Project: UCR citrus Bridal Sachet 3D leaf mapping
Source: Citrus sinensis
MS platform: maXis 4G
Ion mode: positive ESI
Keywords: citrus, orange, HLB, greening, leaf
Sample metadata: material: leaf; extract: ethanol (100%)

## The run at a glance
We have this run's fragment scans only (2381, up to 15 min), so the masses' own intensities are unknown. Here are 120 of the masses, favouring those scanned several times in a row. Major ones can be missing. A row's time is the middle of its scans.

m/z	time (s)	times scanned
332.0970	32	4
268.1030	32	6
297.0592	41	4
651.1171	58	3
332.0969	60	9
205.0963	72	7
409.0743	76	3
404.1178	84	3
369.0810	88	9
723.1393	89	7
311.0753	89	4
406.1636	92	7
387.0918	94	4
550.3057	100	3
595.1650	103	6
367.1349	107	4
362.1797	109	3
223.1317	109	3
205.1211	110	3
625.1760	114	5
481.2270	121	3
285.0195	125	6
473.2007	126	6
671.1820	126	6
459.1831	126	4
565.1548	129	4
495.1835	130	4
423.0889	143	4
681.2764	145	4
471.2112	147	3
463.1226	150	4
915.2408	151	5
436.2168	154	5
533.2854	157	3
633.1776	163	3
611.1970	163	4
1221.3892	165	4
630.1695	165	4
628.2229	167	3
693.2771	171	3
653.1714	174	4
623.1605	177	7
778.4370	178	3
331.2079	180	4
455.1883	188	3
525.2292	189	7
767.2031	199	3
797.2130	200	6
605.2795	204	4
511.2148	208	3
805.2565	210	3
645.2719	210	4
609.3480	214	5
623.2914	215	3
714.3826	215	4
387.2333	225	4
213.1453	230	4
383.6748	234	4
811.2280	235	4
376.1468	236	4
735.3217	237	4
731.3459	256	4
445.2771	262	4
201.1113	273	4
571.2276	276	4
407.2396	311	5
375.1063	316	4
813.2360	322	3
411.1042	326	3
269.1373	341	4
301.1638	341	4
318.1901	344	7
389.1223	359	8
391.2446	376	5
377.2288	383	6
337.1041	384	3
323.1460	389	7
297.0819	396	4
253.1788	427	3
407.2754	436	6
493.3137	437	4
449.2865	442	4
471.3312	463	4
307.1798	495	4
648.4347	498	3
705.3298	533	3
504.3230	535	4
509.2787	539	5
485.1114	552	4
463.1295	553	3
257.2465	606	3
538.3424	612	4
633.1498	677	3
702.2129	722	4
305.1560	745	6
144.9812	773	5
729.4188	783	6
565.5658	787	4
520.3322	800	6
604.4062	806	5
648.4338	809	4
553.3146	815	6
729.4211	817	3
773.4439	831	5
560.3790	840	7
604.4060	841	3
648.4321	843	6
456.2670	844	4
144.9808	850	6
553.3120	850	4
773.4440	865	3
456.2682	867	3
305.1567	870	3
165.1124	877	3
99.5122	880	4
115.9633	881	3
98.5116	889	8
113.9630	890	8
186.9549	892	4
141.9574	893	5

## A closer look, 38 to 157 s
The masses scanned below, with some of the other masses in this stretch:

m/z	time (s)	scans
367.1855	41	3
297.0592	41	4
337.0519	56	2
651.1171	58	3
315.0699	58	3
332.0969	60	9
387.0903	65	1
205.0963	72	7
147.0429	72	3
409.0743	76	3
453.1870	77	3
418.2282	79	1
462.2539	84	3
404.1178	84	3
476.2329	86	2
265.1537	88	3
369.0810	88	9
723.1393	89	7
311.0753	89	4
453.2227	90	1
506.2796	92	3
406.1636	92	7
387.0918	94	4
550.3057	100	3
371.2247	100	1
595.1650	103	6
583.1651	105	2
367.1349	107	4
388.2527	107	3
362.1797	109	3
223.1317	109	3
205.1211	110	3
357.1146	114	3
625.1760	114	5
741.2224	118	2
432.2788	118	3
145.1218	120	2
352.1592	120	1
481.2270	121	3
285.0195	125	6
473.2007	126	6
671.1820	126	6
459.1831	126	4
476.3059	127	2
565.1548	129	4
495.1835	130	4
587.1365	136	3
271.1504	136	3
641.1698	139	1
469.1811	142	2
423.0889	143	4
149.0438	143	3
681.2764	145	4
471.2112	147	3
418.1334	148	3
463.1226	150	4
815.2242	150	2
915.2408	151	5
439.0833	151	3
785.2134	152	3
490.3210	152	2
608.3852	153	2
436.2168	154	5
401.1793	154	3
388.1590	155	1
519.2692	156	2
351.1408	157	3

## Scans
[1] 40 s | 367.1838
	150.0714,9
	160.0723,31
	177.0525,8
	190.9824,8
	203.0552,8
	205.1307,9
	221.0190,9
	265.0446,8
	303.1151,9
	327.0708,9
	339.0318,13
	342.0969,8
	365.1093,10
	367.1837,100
Ion formula C18H27N2O6+; adduct and structure open. This scan alone may not settle the call.

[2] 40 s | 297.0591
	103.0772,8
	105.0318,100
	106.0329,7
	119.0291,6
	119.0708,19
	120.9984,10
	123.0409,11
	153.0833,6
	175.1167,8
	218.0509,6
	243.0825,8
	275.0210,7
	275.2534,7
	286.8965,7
C13H13O8+; most likely C13H12O8 as [M+H]+. No structure assigned. This scan alone may not settle the call.
Assigned peaks: 105.0318 C7H5O+ (C6H8O7 lost)
Structure candidates for C13H12O8 [M+H]+, most likely first: 2-(2-benzoyloxy-2-oxoethyl)-2-hydroxybutanedioic acid, O=C(O)CC(O)(CC(=O)OC(=O)c1ccccc1)C(=O)O: 0.08; 2-benzoyloxypropane-1,2,3-tricarboxylic acid, O=C(O)CC(CC(=O)O)(OC(=O)c1ccccc1)C(=O)O: 0.05; other: 0.87

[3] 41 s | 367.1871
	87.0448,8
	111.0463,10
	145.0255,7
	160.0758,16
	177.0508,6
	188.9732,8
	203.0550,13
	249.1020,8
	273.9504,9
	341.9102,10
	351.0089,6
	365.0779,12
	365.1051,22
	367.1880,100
Ion formula C18H27N2O6+; adduct and structure open. This scan alone may not settle the call.

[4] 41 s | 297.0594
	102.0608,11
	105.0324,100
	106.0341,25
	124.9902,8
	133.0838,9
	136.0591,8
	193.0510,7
C13H13O8+; most likely C13H12O8 as [M+H]+. No structure assigned. This scan alone may not settle the call.
Assigned peaks: 105.0324 C7H5O+ (C6H8O7 lost)
Structure candidates for C13H12O8 [M+H]+, most likely first: 2-(2-benzoyloxy-2-oxoethyl)-2-hydroxybutanedioic acid, O=C(O)CC(O)(CC(=O)OC(=O)c1ccccc1)C(=O)O: 0.08; 2-benzoyloxypropane-1,2,3-tricarboxylic acid, O=C(O)CC(CC(=O)O)(OC(=O)c1ccccc1)C(=O)O: 0.05; other: 0.87

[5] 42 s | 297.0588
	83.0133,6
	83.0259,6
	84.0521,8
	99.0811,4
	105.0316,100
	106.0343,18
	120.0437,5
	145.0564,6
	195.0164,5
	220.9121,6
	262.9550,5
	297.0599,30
C13H13O8+; most likely C13H12O8 as [M+H]+. No structure assigned. This scan alone may not settle the call.
Assigned peaks: 83.0133 C4H3O2+; 105.0316 C7H5O+ (C6H8O7 lost); 297.0599 C13H13O8+ precursor
Structure candidates for C13H12O8 [M+H]+, most likely first: 2-(2-benzoyloxy-2-oxoethyl)-2-hydroxybutanedioic acid, O=C(O)CC(O)(CC(=O)OC(=O)c1ccccc1)C(=O)O: 0.08; 2-benzoyloxypropane-1,2,3-tricarboxylic acid, O=C(O)CC(CC(=O)O)(OC(=O)c1ccccc1)C(=O)O: 0.05; other: 0.87

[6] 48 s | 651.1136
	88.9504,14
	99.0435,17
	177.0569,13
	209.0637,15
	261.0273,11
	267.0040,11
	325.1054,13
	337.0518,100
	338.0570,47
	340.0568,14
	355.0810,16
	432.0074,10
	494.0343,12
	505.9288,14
Tentative composition C26H28NaO18+. This scan alone may not settle the call.
Assigned peaks: 99.0435 C5H7O2+; 209.0637 C7H13O7+

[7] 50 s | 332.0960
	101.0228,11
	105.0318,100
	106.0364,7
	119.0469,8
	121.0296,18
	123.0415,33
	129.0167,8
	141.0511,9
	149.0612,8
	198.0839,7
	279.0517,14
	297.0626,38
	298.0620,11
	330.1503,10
Ion formula C13H18NO9+; adduct and structure open. This scan alone may not settle the call.

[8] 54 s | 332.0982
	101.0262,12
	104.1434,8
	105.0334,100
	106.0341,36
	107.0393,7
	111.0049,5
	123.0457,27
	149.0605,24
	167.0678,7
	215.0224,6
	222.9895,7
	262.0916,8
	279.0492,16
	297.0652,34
Tentatively 2-benzoyloxy-3,4,5-trihydroxyhexanedioic acid, O=C(OC(C(=O)O)C(O)C(O)C(O)C(=O)O)c1ccccc1 (C13H14O9, [M+NH4]+). This scan alone may not settle the call.
Assigned peaks: 105.0334 C7H5O+; 149.0605 C9H9O2+ (C4H9NO7 lost); 262.0916 C10H16NO7+ (C3H2O2 lost); 279.0492 C13H11O7+ (2 H2O + NH3 lost)
Structure candidates for C13H14O9 [M+NH4]+, most likely first: 2-benzoyloxy-3,4,5-trihydroxyhexanedioic acid, O=C(OC(C(=O)O)C(O)C(O)C(O)C(=O)O)c1ccccc1: 0.52; other: 0.48

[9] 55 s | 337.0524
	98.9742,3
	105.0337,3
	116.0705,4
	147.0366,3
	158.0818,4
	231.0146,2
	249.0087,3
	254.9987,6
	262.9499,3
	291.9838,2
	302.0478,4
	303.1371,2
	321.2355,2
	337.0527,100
Elutes with scan 8, and the two masses fit one molecule, C13H14O9, as [M+NH4]+ there and [M+Na]+ here. The ion is then C13H14NaO9+.

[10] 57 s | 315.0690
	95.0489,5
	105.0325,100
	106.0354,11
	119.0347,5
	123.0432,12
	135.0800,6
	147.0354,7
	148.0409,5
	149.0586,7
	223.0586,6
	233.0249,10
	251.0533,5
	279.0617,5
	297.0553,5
Elutes with scan 8, and together they fit one molecule, C13H14O9, as [M+NH4]+ there and [M+H]+ here. Tentatively 2-benzoyloxy-3,4,5-trihydroxyhexanedioic acid, O=C(OC(C(=O)O)C(O)C(O)C(O)C(=O)O)c1ccccc1 (C13H14O9, [M+H]+). This scan alone may not settle the call.
Assigned peaks: 95.0489 C6H7O+; 105.0325 C7H5O+; 119.0347 C4H7O4+ (C9H8O5 lost); 123.0432 C7H7O2+ (C6H8O7 lost); 135.0800 C9H11O+ (C4H4O8 lost); 149.0586 C9H9O2+ (C4H6O7 lost); 223.0586 C11H11O5+ (C2H4O4 lost); 251.0533 C12H11O6+ (CH2O2 + H2O lost)
Structure candidates for C13H14O9 [M+H]+, most likely first: 2-benzoyloxy-3,4,5-trihydroxyhexanedioic acid, O=C(OC(C(=O)O)C(O)C(O)C(O)C(=O)O)c1ccccc1: 0.59; other: 0.41

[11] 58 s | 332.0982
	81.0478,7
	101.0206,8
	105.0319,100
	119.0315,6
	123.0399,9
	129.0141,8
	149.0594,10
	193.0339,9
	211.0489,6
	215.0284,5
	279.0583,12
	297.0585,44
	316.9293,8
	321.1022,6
Tentatively 2-benzoyloxy-3,4,5-trihydroxyhexanedioic acid, O=C(OC(C(=O)O)C(O)C(O)C(O)C(=O)O)c1ccccc1 (C13H14O9, [M+NH4]+). This scan alone may not settle the call.
Assigned peaks: 105.0319 C7H5O+; 149.0594 C9H9O2+ (C4H9NO7 lost); 193.0339 C6H9O7+ (C7H9NO2 lost); 297.0585 C13H13O8+ (H2O + NH3 lost)
Structure candidates for C13H14O9 [M+NH4]+, most likely first: 2-benzoyloxy-3,4,5-trihydroxyhexanedioic acid, O=C(OC(C(=O)O)C(O)C(O)C(O)C(=O)O)c1ccccc1: 0.52; other: 0.48

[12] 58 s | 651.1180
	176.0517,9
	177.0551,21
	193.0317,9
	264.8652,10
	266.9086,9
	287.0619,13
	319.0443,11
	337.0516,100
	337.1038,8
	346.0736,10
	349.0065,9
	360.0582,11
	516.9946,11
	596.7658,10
Comes out with scan 8, and the two masses fit one molecule, C13H14O9, as [M+NH4]+ there and [2M+Na]+ here. So this ion is probably C26H28NaO18+.
Assigned peaks: 177.0551 C10H9O3+; 287.0619 C8H15O11+

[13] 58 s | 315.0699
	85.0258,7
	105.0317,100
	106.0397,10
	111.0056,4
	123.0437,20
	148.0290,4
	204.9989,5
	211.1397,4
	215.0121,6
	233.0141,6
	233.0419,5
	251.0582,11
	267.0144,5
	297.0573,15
Comes out with scan 8, and the two masses fit one molecule, C13H14O9, as [M+NH4]+ there and [M+H]+ here. Tentatively 2-benzoyloxy-3,4,5-trihydroxyhexanedioic acid, O=C(OC(C(=O)O)C(O)C(O)C(O)C(=O)O)c1ccccc1 (C13H14O9, [M+H]+).
Assigned peaks: 105.0317 C7H5O+; 123.0437 C7H7O2+ (C6H8O7 lost); 204.9989 C6H5O8+ (C7H10O lost); 233.0419 C12H9O5+; 267.0144 C11H7O8+; 297.0573 C13H13O8+ (H2O lost)
Structure candidates for C13H14O9 [M+H]+, most likely first: 2-benzoyloxy-3,4,5-trihydroxyhexanedioic acid, O=C(OC(C(=O)O)C(O)C(O)C(O)C(=O)O)c1ccccc1: 0.60; other: 0.40

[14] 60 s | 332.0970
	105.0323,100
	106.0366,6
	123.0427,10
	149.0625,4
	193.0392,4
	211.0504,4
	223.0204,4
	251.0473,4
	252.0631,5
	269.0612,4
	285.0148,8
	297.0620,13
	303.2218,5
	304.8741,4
C13H18NO9+; most likely C13H14O9 as [M+NH4]+. No structure assigned. This scan alone may not settle the call.
Assigned peaks: 105.0323 C7H5O+; 123.0427 C7H7O2+; 297.0620 C13H13O8+ (H2O + NH3 lost)
Structure candidates for C13H14O9 [M+NH4]+, most likely first: 2-benzoyloxy-3,4,5-trihydroxyhexanedioic acid, O=C(OC(C(=O)O)C(O)C(O)C(O)C(=O)O)c1ccccc1: 0.45; O=C(OC(C(O)C(=O)O)C(O)C(O)C(=O)O)c1ccccc1 (in silico): 0.04; other: 0.51

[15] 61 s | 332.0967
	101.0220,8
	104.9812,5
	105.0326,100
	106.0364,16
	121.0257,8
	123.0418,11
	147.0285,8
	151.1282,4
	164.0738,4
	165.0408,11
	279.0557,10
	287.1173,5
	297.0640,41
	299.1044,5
C13H18NO9+; most likely C13H14O9 as [M+NH4]+. No structure assigned. This scan alone may not settle the call.
Assigned peaks: 101.0220 C4H5O3+; 104.9812 C2HO5+; 105.0326 C7H5O+; 147.0285 C5H7O5+ (C8H11NO4 lost)
Structure candidates for C13H14O9 [M+NH4]+, most likely first: 2-benzoyloxy-3,4,5-trihydroxyhexanedioic acid, O=C(OC(C(=O)O)C(O)C(O)C(O)C(=O)O)c1ccccc1: 0.45; O=C(OC(C(O)C(=O)O)C(O)C(O)C(=O)O)c1ccccc1 (in silico): 0.04; other: 0.51

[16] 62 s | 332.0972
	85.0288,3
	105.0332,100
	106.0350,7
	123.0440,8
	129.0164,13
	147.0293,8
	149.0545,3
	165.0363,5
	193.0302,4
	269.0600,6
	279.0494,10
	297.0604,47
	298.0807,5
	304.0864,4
Tentatively 2-benzoyloxy-3,4,5-trihydroxyhexanedioic acid, O=C(OC(C(=O)O)C(O)C(O)C(O)C(=O)O)c1ccccc1 (C13H14O9, [M+NH4]+).
Assigned peaks: 105.0332 C7H5O+; 123.0440 C7H7O2+; 129.0164 C5H5O4+; 147.0293 C5H7O5+ (C8H11NO4 lost); 279.0494 C13H11O7+ (2 H2O + NH3 lost); 297.0604 C13H13O8+ (H2O + NH3 lost)
Structure candidates for C13H14O9 [M+NH4]+, most likely first: 2-benzoyloxy-3,4,5-trihydroxyhexanedioic acid, O=C(OC(C(=O)O)C(O)C(O)C(O)C(=O)O)c1ccccc1: 0.54; other: 0.46

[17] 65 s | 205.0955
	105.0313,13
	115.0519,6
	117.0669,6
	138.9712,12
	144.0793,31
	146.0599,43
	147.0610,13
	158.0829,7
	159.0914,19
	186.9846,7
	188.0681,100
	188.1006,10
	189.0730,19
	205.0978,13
[M+H]+ of C11H12N2O2, probably Tryptophan, NC(Cc1c[nH]c2ccccc12)C(=O)O. Likely class: Indoles and derivatives.
Assigned peaks: 117.0669 C4H9N2O2+ (C7H4 lost); 144.0793 C10H10N+ (CH3NO2 lost); 146.0599 C9H8NO+ (C2H5NO lost); 159.0914 C10H11N2+ tryptophan immonium; 188.0681 C11H10NO2+ (NH3 lost); 205.0978 C11H13N2O2+ precursor
Structure candidates for C11H12N2O2 [M+H]+, most likely first: Tryptophan, NC(Cc1c[nH]c2ccccc12)C(=O)O: 0.81; other: 0.19

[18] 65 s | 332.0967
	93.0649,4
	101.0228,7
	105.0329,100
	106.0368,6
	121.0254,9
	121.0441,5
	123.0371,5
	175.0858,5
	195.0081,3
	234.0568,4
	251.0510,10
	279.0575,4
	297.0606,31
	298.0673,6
C13H18NO9+; most likely C13H14O9 as [M+NH4]+. No structure assigned. This scan alone may not settle the call.
Assigned peaks: 101.0228 C4H5O3+; 105.0329 C7H5O+; 297.0606 C13H13O8+ (H2O + NH3 lost)
Structure candidates for C13H14O9 [M+NH4]+, most likely first: 2-benzoyloxy-3,4,5-trihydroxyhexanedioic acid, O=C(OC(C(=O)O)C(O)C(O)C(O)C(=O)O)c1ccccc1: 0.45; O=C(OC(C(O)C(=O)O)C(O)C(O)C(=O)O)c1ccccc1 (in silico): 0.04; other: 0.51

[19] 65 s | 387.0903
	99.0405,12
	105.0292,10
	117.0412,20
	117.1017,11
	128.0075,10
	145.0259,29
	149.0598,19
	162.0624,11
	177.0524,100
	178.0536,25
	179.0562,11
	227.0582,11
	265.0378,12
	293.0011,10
Ion formula C16H19O11+; adduct and structure open. This scan alone may not settle the call. Much of the strong signal is not assigned to this ion.

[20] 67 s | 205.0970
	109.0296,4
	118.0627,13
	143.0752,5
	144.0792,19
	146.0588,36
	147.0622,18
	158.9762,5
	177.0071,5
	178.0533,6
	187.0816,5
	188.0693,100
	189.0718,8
[M+H]+ of C11H12N2O2, probably Tryptophan, NC(Cc1c[nH]c2ccccc12)C(=O)O. This scan alone may not settle the call.
Assigned peaks: 144.0792 C10H10N+ (CH3NO2 lost); 146.0588 C9H8NO+ (C2H5NO lost); 188.0693 C11H10NO2+ (NH3 lost)
Structure candidates for C11H12N2O2 [M+H]+, most likely first: Tryptophan, NC(Cc1c[nH]c2ccccc12)C(=O)O: 0.72; other: 0.28

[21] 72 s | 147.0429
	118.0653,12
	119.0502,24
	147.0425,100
Ion formula C9H7O2+; adduct and structure open. This scan alone may not settle the call.
Assigned peaks: 119.0502 C8H7O+ (CO lost); 147.0425 C9H7O2+ precursor

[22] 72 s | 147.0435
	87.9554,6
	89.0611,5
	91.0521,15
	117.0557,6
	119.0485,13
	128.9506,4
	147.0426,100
Tentative composition C9H7O2+.

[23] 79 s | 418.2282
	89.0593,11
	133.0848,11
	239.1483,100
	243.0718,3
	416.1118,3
C16H36NO11+; most likely C16H32O11 as [M+NH4]+. No structure assigned. Likely class: Organooxygen compounds.
Assigned peaks: 89.0593 C4H9O2+; 133.0848 C6H13O3+; 239.1483 C10H23O6+ (C6H13NO5 lost)
Structure candidates for C16H32O11 [M+NH4]+, most likely first: OCCOCCOCCOCCOCCOC1OC(CO)C(O)C(O)C1O (in silico): 0.20; other: 0.80

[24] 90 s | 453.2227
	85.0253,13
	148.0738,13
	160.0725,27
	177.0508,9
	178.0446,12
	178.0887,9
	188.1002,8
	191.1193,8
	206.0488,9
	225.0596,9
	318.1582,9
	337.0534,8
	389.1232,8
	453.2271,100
No confident formula. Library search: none.

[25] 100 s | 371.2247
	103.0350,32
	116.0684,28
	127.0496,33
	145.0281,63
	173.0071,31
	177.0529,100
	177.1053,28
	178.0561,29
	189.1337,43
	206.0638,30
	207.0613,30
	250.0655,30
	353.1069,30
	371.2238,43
Tentative composition C16H35O9+. This scan alone may not settle the call. Much of the strong signal is not assigned to this ion.

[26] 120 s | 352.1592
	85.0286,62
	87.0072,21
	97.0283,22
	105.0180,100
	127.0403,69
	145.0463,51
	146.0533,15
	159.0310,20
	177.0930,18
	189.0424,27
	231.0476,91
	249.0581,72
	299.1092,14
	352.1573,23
Ion formula C14H26NO9+; adduct and structure open.
Assigned peaks: 85.0286 C4H5O2+; 87.0072 C3H3O3+; 97.0283 C5H5O2+; 105.0180 C3H5O4+; 249.0581 C9H13O8+ (C5H13NO lost); 299.1092 C14H19O7+ (2 H2O + NH3 lost); 352.1573 C14H26NO9+ precursor

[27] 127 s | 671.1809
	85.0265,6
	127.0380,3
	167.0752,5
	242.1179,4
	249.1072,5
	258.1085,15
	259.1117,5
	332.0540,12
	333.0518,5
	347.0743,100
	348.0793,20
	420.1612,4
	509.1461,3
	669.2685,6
C29H35O18+; most likely C29H34O18 as [M+H]+. No structure assigned.
Assigned peaks: 85.0265 C4H5O2+; 347.0743 C17H15O8+

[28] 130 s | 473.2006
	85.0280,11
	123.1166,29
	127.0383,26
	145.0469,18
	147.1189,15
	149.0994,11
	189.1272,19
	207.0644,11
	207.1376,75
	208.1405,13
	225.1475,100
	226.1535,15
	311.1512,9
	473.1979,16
C22H33O11+; most likely C22H32O11 as [M+H]+. No structure assigned.
Assigned peaks: 85.0280 C4H5O2+; 123.1166 C9H15+; 127.0383 C6H7O3+; 189.1272 C13H17O+; 207.0644 C11H11O4+; 207.1376 C13H19O2+; 225.1475 C13H21O3+; 473.1979 C22H33O11+ precursor

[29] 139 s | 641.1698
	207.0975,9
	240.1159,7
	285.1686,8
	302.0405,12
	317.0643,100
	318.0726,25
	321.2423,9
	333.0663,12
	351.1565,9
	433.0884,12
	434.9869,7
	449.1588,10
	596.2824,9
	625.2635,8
Ion formula C28H33O17+; adduct and structure open. Likely class: Flavonoids.
Assigned peaks: 285.1686 C15H25O5+; 317.0643 C16H13O7+; 351.1565 C22H23O4+; 449.1588 C26H25O7+

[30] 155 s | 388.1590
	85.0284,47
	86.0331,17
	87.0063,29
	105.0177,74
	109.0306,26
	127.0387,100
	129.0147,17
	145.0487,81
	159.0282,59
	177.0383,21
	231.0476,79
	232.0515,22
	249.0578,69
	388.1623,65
C17H26NO9+; most likely C17H22O9 as [M+NH4]+. No structure assigned.
Assigned peaks: 85.0284 C4H5O2+; 87.0063 C3H3O3+; 105.0177 C3H5O4+; 127.0387 C6H7O3+; 145.0487 C6H9O4+; 159.0282 C6H7O5+; 177.0383 C6H9O6+; 231.0476 C9H11O7+ (C8H15NO2 lost); 249.0578 C9H13O8+ (C8H13NO lost); 388.1623 C17H26NO9+ precursor
Structure candidates for C17H22O9 [M+NH4]+, most likely first: O=C(O)CC(=O)OCC1OC(OCCc2ccccc2)C(O)C(O)C1O (in silico): 0.13; other: 0.87

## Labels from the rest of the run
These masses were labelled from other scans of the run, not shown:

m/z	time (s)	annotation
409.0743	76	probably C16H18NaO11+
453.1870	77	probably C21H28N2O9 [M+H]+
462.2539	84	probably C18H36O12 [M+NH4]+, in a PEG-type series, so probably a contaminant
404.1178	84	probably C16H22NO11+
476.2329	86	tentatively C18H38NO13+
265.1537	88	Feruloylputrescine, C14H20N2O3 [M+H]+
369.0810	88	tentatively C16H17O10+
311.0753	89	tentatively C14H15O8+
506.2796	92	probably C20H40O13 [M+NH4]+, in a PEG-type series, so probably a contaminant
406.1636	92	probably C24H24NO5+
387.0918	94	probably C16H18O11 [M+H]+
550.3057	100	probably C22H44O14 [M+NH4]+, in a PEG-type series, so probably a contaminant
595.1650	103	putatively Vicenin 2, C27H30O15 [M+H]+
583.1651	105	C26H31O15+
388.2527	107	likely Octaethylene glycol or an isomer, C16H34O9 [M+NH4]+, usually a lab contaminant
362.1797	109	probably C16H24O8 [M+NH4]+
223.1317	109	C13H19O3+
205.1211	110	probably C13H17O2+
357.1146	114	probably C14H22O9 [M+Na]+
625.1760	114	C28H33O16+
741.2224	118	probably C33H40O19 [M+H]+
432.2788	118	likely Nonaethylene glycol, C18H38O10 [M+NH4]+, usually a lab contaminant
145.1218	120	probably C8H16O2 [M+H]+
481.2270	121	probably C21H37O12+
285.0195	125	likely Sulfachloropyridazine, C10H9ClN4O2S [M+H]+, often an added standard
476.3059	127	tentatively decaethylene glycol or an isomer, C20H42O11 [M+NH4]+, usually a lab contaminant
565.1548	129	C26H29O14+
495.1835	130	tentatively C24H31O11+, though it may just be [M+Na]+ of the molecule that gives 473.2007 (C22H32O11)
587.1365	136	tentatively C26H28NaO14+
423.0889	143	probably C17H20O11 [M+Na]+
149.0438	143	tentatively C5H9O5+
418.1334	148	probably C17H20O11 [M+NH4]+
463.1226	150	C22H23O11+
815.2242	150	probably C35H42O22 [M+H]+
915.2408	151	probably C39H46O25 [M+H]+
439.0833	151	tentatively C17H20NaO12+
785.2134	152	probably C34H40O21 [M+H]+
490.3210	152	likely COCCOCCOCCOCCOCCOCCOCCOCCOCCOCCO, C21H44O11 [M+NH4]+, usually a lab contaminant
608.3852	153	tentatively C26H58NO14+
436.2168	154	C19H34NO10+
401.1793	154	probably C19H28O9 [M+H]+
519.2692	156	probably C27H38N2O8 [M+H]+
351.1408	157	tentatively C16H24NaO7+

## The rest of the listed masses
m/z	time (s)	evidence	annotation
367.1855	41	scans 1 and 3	probably C18H27N2O6+
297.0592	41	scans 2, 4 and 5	probably C13H12O8 [M+H]+
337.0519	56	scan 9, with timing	probably [M+Na]+ of the molecule that gives 315.0699 (C13H14O9)
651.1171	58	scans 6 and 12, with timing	probably [2M+Na]+ of the molecule that gives 315.0699 (C13H14O9)
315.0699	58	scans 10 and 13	tentatively 2-benzoyloxy-3,4,5-trihydroxyhexanedioic acid, C13H14O9 [M+H]+
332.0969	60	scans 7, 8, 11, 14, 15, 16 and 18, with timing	probably [M+NH4]+ of the molecule that gives 315.0699 (C13H14O9)
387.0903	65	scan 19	probably C16H19O11+ (the spectrum may be mixed)
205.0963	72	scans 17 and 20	likely Tryptophan, C11H12N2O2 [M+H]+
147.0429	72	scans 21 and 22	probably C9H7O2+
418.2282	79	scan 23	probably C16H32O11 [M+NH4]+, in a PEG-type series, so probably a contaminant
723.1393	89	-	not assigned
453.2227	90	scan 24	not assigned
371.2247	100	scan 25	tentatively C16H35O9+ (the spectrum may be mixed)
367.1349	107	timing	probably [M+Na]+ of the molecule that gives 362.1797 (C16H24O8)
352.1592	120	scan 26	C14H26NO9+
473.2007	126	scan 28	probably C22H32O11 [M+H]+
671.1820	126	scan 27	probably C29H34O18 [M+H]+
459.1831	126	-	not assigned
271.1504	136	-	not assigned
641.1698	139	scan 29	C28H33O17+
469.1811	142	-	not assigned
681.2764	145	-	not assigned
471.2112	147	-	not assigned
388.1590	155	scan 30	probably C17H22O9 [M+NH4]+

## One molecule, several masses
- At 58 s, 4 masses probably come from one molecule, tentatively 2-benzoyloxy-3,4,5-trihydroxyhexanedioic acid (C13H14O9): 315.0699 [M+H]+, 337.0519 [M+Na]+, 332.0969 [M+NH4]+ and 651.1171 [2M+Na]+.
- At 109 s, 2 masses probably come from one molecule, C16H24O8: 362.1797 [M+NH4]+ and 367.1349 [M+Na]+.